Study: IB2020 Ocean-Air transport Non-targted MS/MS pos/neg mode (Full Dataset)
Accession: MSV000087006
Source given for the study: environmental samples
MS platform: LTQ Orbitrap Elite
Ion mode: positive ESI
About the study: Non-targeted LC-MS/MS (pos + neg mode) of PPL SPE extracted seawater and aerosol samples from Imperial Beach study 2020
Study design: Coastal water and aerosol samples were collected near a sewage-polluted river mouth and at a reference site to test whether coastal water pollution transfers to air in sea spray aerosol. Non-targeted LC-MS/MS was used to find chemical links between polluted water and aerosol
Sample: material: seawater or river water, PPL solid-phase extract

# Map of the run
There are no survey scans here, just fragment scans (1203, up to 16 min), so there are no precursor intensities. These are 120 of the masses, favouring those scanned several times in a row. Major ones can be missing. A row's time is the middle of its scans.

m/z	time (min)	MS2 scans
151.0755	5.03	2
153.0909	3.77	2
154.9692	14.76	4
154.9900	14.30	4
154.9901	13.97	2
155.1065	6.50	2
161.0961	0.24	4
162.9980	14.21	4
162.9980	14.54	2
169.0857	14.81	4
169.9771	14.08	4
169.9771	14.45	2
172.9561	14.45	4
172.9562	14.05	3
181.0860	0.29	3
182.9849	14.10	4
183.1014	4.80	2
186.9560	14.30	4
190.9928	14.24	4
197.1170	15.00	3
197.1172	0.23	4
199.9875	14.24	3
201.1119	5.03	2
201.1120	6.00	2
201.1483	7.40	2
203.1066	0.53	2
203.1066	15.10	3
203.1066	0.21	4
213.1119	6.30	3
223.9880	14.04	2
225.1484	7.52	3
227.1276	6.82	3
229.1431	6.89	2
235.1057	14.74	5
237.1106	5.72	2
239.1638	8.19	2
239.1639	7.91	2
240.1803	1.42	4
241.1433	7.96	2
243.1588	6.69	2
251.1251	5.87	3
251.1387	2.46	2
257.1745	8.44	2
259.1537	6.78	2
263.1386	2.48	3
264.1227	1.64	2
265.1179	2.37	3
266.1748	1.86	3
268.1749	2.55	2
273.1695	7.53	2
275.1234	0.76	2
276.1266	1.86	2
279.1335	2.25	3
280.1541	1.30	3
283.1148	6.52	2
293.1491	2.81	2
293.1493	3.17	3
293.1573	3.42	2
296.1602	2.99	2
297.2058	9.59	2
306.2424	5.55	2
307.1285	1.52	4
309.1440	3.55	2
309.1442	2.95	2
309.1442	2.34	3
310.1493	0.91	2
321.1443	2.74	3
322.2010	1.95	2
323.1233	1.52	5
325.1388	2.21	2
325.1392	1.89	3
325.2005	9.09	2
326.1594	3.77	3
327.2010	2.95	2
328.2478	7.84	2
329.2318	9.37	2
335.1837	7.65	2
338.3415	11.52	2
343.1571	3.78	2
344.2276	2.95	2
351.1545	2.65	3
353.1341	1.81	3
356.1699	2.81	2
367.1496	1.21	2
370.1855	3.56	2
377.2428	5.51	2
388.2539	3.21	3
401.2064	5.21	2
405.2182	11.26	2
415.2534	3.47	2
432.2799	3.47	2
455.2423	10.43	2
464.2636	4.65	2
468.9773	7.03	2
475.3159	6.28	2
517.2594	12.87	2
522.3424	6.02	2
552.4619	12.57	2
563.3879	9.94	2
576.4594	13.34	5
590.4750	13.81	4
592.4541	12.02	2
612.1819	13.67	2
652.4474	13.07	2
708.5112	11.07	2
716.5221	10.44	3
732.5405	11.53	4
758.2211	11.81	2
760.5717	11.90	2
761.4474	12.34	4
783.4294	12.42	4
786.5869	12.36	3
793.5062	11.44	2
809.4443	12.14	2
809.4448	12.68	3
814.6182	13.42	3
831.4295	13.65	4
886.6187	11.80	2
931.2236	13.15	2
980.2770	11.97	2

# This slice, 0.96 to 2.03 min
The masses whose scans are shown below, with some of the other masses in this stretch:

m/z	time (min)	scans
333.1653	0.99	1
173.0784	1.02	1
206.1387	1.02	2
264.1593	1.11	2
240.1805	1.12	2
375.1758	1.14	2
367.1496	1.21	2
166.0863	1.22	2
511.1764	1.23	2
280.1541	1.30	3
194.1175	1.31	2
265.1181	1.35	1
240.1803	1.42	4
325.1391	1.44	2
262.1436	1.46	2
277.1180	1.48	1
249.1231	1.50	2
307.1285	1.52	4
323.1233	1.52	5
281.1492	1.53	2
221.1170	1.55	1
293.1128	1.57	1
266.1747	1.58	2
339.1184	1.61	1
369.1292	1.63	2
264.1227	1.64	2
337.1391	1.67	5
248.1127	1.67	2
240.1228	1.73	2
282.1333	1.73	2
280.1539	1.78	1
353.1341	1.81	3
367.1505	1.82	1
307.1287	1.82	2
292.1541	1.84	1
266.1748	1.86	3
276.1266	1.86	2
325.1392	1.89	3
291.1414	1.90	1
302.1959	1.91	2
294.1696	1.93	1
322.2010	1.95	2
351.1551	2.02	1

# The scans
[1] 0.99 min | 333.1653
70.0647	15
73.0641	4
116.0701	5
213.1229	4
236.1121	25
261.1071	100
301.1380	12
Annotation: Tentative composition C14H25N2O7+.
Annotated peaks: 70.0647: C4H8N+ | 73.0641: C4H9O+ | 116.0701: C5H10NO2+ | 213.1229: C10H17N2O3+ | 236.1121: C9H18NO6+ | 261.1071: C10H17N2O6+ | 301.1380: C13H21N2O6+

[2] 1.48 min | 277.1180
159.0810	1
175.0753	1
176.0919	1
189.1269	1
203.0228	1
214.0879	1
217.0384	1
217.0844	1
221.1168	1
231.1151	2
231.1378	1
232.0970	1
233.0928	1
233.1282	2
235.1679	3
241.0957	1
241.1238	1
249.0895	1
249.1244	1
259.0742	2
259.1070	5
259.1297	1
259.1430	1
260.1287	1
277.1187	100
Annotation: Neutral losses: H2O to 259.1070, 2 H2O to 241.0957, CO2 to 233.1282, CH3NO to 232.0970.

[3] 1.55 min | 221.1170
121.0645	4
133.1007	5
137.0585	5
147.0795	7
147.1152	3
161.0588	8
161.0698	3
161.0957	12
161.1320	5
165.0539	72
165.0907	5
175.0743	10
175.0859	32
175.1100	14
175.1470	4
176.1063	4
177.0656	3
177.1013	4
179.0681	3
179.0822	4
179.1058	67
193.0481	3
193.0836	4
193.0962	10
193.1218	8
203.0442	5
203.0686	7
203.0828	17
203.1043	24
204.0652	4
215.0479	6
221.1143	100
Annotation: Ion C13H17O3+, likely [M+H]+ of C13H16O3; structure open.
Annotated peaks: 121.0645: C8H9O+ | 133.1007: C10H13+ | 137.0585: C8H9O2+ | 147.0795: C10H11O+ | 147.1152: C11H15+ | 161.0588: C10H9O2+ | 161.0957: C11H13O+ | 165.0539: C9H9O3+ | 165.0907: C10H13O2+ | 175.0743: C11H11O2+ | 175.1100: C12H15O+ | 179.1058: C11H15O2+ | 193.1218: C12H17O2+ | 221.1143: precursor

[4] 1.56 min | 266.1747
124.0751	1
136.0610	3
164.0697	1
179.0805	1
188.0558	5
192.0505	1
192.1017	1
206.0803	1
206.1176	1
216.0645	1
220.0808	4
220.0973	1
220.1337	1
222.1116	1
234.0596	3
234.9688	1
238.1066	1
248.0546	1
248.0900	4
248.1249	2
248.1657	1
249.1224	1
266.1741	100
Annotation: Tentative composition C15H24NO3+. This scan alone may not settle the call.

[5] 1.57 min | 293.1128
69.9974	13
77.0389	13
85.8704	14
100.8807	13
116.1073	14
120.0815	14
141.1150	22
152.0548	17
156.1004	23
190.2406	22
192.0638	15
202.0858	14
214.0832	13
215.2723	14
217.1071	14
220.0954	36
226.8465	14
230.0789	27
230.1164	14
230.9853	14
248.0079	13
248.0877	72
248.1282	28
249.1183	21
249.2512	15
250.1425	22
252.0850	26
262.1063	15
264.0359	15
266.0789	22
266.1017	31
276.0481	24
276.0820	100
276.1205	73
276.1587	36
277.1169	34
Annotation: Tentative composition C14H17N2O5+. Some main peaks are unassigned, so the spectrum may be mixed.

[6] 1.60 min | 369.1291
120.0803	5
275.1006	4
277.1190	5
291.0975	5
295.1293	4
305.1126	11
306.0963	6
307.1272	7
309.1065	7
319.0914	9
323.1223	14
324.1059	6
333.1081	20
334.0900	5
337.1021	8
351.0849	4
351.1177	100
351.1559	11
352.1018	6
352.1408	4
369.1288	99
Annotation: Ion C16H21N2O8+, likely [M+H]+ of C16H20N2O8; structure open.
Annotated peaks: 120.0803: C8H10N+ | 275.1006: C14H15N2O4+ | 305.1126: C15H17N2O5+ | 306.0963: C15H16NO6+ | 307.1272: C15H19N2O5+ | 309.1065: C14H17N2O6+ | 319.0914: C15H15N2O6+ | 323.1223: C15H19N2O6+ | 324.1059: C15H18NO7+ | 334.0900: C16H16NO7+ | 337.1021: C15H17N2O7+ | 351.1177: C16H19N2O7+ | 352.1018: C16H18NO8+ | 369.1288: precursor

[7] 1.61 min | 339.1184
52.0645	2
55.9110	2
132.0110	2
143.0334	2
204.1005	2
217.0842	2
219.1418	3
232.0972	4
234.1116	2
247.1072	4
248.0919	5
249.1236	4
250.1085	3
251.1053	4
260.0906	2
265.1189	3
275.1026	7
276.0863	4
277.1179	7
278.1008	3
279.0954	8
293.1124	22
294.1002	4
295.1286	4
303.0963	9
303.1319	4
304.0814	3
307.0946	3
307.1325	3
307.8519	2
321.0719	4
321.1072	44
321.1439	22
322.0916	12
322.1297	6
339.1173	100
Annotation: Ion C15H19N2O7+, likely [M+H]+ of C15H18N2O7; structure open.
Annotated peaks: 143.0334: C6H7O4+ | 204.1005: C12H14NO2+ | 217.0842: C13H13O3+ | 234.1116: C13H16NO3+ | 247.1072: C13H15N2O3+ | 260.0906: C14H14NO4+ | 276.0863: C14H14NO5+ | 277.1179: C14H17N2O4+ | 278.1008: C14H16NO5+ | 279.0954: C13H15N2O5+ | 293.1124: C14H17N2O5+ | 303.0963: C15H15N2O5+ | 321.1072: C15H17N2O6+ | 322.0916: C15H16NO7+ | 339.1173: precursor

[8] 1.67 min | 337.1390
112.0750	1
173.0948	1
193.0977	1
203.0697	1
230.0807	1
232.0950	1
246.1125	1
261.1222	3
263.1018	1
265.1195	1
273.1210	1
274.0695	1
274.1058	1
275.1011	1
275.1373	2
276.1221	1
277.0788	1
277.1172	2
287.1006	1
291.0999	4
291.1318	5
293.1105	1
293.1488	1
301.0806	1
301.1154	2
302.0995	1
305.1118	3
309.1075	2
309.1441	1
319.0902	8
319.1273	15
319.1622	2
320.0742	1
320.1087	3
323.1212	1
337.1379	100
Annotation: Tentative composition C16H21N2O6+.
Annotated peaks: 112.0750: C6H10NO+ | 173.0948: C12H13O+ | 203.0697: C12H11O3+ | 230.0807: C13H12NO3+ | 232.0950: C13H14NO3+ | 261.1222: C14H17N2O3+ | 263.1018: C13H15N2O4+ | 274.0695: C14H12NO5+ | 274.1058: C15H16NO4+ | 275.1011: C14H15N2O4+ | 275.1373: C15H19N2O3+ | 276.1221: C15H18NO4+ | 277.1172: C14H17N2O4+ | 287.1006: C15H15N2O4+ | 291.1318: C15H19N2O4+ | 293.1488: C15H21N2O4+ | 305.1118: C15H17N2O5+ | 309.1075: C14H17N2O6+ | 319.1273: C16H19N2O5+ | 337.1379: precursor

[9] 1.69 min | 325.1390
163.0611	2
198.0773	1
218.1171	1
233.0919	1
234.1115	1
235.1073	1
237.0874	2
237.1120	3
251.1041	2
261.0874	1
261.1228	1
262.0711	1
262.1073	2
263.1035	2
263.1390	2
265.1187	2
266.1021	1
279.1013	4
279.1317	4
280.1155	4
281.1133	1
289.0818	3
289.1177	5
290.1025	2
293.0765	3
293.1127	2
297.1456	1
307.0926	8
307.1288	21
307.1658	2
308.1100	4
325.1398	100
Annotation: Ion C15H21N2O6+, likely [M+H]+ of C15H20N2O6; structure open.

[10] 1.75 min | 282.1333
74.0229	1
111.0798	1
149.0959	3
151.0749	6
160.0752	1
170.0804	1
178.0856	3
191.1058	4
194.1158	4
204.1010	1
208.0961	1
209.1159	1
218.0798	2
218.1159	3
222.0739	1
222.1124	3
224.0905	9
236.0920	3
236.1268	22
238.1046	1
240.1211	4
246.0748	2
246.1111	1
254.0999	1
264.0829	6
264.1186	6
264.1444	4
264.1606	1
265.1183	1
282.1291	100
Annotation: Neutral losses: C2H2O to 240.1211, CH2O2 to 236.1268, C2H4O2 to 222.1124, CH2O2 + H2O to 218.1159. Candidate ion formulas, none certain: C14H20NO5+, score 0.85. The first would be C14H19NO5 as [M+H]+. Assuming C14H20NO5+: fragments: 246.1111 C14H16NO3+, 240.1211 C12H18NO4+, 236.1268 C13H18NO3+, 224.0905 C11H14NO4+, 222.1124 C12H16NO3+, 218.1159 C13H16NO2+, 218.0798 C12H12NO3+, 209.1159 C12H17O3+, 208.0961 C11H14NO3+, 204.1010 C12H14NO2+, 194.1158 C11H16NO2+, 191.1058 C12H15O2+, 178.0856 C10H12NO2+, 170.0804 C8H12NO3+, 160.0752 C10H10NO+, 151.0749 C9H11O2+, 149.0959 C10H13O+, 111.0798 C7H11O+, 74.0229 C2H4NO2+.

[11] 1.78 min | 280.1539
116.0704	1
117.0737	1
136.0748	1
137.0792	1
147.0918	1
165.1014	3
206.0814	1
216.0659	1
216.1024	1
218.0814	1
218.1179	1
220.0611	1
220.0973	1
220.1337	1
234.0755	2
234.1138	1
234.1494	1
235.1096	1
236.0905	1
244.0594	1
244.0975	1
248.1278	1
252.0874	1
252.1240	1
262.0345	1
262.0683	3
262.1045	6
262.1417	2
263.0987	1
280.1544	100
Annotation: Tentative composition C15H22NO4+.

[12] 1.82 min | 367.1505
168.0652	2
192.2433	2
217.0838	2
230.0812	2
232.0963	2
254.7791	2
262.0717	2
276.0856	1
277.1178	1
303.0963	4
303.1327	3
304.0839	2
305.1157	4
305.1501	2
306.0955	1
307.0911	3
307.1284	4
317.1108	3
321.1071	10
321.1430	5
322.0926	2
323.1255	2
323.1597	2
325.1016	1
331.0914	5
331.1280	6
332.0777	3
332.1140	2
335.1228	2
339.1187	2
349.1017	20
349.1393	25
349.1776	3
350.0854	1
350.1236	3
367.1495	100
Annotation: Neutral losses: H2O to 349.1393, 2 H2O to 331.1280, CH2O2 to 321.1430, C2H6O to 321.1071. Fragments with one fitting formula: 168.0652 C8H10NO3+.

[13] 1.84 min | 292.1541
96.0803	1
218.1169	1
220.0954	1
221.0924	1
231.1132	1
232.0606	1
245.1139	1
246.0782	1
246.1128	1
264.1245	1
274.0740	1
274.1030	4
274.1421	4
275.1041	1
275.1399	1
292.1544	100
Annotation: Tentative composition C16H22NO4+.

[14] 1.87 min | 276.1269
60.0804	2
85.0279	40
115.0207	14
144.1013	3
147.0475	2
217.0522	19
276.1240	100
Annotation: Tentative composition C12H22NO4S+.
Annotated peaks: 60.0804: C3H10N+ | 85.0279: C4H5O2+ | 115.0207: C5H7OS+ | 144.1013: C7H14NO2+ | 147.0475: C6H11O2S+ | 217.0522: C9H13O4S+ | 276.1240: precursor

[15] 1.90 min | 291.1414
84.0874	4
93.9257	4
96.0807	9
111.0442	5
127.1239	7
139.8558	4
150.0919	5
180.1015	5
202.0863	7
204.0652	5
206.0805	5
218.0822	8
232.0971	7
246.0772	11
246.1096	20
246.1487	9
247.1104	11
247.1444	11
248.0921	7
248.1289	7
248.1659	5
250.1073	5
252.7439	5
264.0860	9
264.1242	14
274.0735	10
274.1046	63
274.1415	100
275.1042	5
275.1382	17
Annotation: Composition C11H24NaO7+; not identified further. This ion alone may not settle the call. Some main peaks are unassigned, so the spectrum may be mixed.

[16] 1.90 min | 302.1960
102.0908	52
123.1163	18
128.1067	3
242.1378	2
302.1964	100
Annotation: Tentatively CC1(C)CC(OC(=O)CCC(=O)O)CC(C)(C)N1CCO (C15H27NO5, [M+H]+).
Candidates for C15H27NO5 [M+H]+, with the chance of each: CC1(C)CC(OC(=O)CCC(=O)O)CC(C)(C)N1CCO (0.69) | other (0.31)
Annotated peaks: 102.0908: C5H12NO+ | 123.1163: C9H15+ | 128.1067: C7H14NO+ | 242.1378: C12H20NO4+ | 302.1964: precursor

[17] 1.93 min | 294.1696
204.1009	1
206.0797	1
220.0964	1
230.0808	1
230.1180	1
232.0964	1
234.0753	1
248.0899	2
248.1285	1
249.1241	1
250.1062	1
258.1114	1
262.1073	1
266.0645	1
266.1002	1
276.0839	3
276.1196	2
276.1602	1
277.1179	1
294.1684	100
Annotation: Tentative composition C16H24NO4+. This scan alone may not settle the call.

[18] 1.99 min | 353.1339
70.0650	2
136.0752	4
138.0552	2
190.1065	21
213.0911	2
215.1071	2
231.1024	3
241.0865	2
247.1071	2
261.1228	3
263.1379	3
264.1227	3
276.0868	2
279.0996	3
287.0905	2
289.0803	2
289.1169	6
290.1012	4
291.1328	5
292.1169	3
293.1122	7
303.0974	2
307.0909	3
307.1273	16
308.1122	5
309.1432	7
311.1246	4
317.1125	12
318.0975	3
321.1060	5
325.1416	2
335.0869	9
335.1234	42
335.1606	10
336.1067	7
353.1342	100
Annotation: Tentative composition C16H21N2O7+. The call may need more than this one scan.
Annotated peaks: 70.0650: C4H8N+ | 136.0752: C8H10NO+ | 138.0552: C7H8NO2+ | 190.1065: C8H16NO4+ | 247.1071: C13H15N2O3+ | 261.1228: C14H17N2O3+ | 263.1379: C14H19N2O3+ | 264.1227: C14H18NO4+ | 289.0803: C14H13N2O5+ | 289.1169: C15H17N2O4+ | 290.1012: C15H16NO5+ | 291.1328: C15H19N2O4+ | 292.1169: C15H18NO5+ | 293.1122: C14H17N2O5+ | 307.0909: C14H15N2O6+ | 307.1273: C15H19N2O5+ | 308.1122: C15H18NO6+ | 309.1432: C15H21N2O5+ | 317.1125: C16H17N2O5+ | 321.1060: C15H17N2O6+ | 336.1067: C16H18NO7+ | 353.1342: precursor

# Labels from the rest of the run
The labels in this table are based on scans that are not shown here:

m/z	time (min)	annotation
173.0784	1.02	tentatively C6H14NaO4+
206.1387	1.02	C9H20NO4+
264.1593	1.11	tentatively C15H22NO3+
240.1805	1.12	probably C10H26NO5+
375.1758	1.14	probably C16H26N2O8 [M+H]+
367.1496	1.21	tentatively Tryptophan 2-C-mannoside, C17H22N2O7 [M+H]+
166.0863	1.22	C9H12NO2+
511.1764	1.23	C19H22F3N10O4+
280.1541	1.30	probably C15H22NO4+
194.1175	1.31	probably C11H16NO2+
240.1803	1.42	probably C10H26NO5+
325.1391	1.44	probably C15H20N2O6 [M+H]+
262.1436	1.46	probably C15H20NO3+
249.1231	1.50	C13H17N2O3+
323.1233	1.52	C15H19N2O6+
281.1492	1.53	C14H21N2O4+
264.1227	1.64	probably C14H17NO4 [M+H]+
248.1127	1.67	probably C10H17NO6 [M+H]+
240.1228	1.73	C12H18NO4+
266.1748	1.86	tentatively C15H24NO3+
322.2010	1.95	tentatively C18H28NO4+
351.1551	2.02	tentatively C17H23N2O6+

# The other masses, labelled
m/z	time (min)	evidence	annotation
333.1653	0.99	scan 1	tentatively C14H25N2O7+
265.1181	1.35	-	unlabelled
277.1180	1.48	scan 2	unlabelled
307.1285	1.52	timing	probably [M+H-H2O]+ of the molecule that gives 325.1391 (C15H20N2O6)
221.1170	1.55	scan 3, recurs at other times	probably C13H16O3 [M+H]+ (perhaps background, or a peak's tail)
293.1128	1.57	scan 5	tentatively C14H17N2O5+ (the spectrum may be mixed)
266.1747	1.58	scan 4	tentatively C15H24NO3+
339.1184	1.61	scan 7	probably C15H18N2O7 [M+H]+
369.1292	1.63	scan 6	probably C16H20N2O8 [M+H]+
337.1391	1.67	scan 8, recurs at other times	tentatively C16H21N2O6+ (perhaps background, or a peak's tail)
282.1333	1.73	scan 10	unlabelled
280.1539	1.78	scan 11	tentatively C15H22NO4+
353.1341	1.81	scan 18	tentatively C16H21N2O7+
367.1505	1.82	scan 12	unlabelled
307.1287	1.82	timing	probably [M+H-H2O]+ of the molecule that gives 325.1392 (C15H20N2O6)
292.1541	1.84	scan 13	tentatively C16H22NO4+
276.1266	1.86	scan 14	tentatively C12H22NO4S+
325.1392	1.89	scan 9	probably C15H20N2O6 [M+H]+
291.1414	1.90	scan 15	probably C11H24NaO7+ (the spectrum may be mixed)
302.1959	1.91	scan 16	tentatively CC1(C)CC(OC(=O)CCC(=O)O)CC(C)(C)N1CCO, C15H27NO5 [M+H]+, usually a lab contaminant
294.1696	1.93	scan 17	tentatively C16H24NO4+

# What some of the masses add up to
- At 1.44 min, 2 masses probably come from one molecule, C15H20N2O6: 325.1391 [M+H]+ and 307.1285 [M+H-H2O]+.
- At 1.89 min, 2 masses probably come from one molecule, C15H20N2O6: 325.1392 [M+H]+ and 307.1287 [M+H-H2O]+.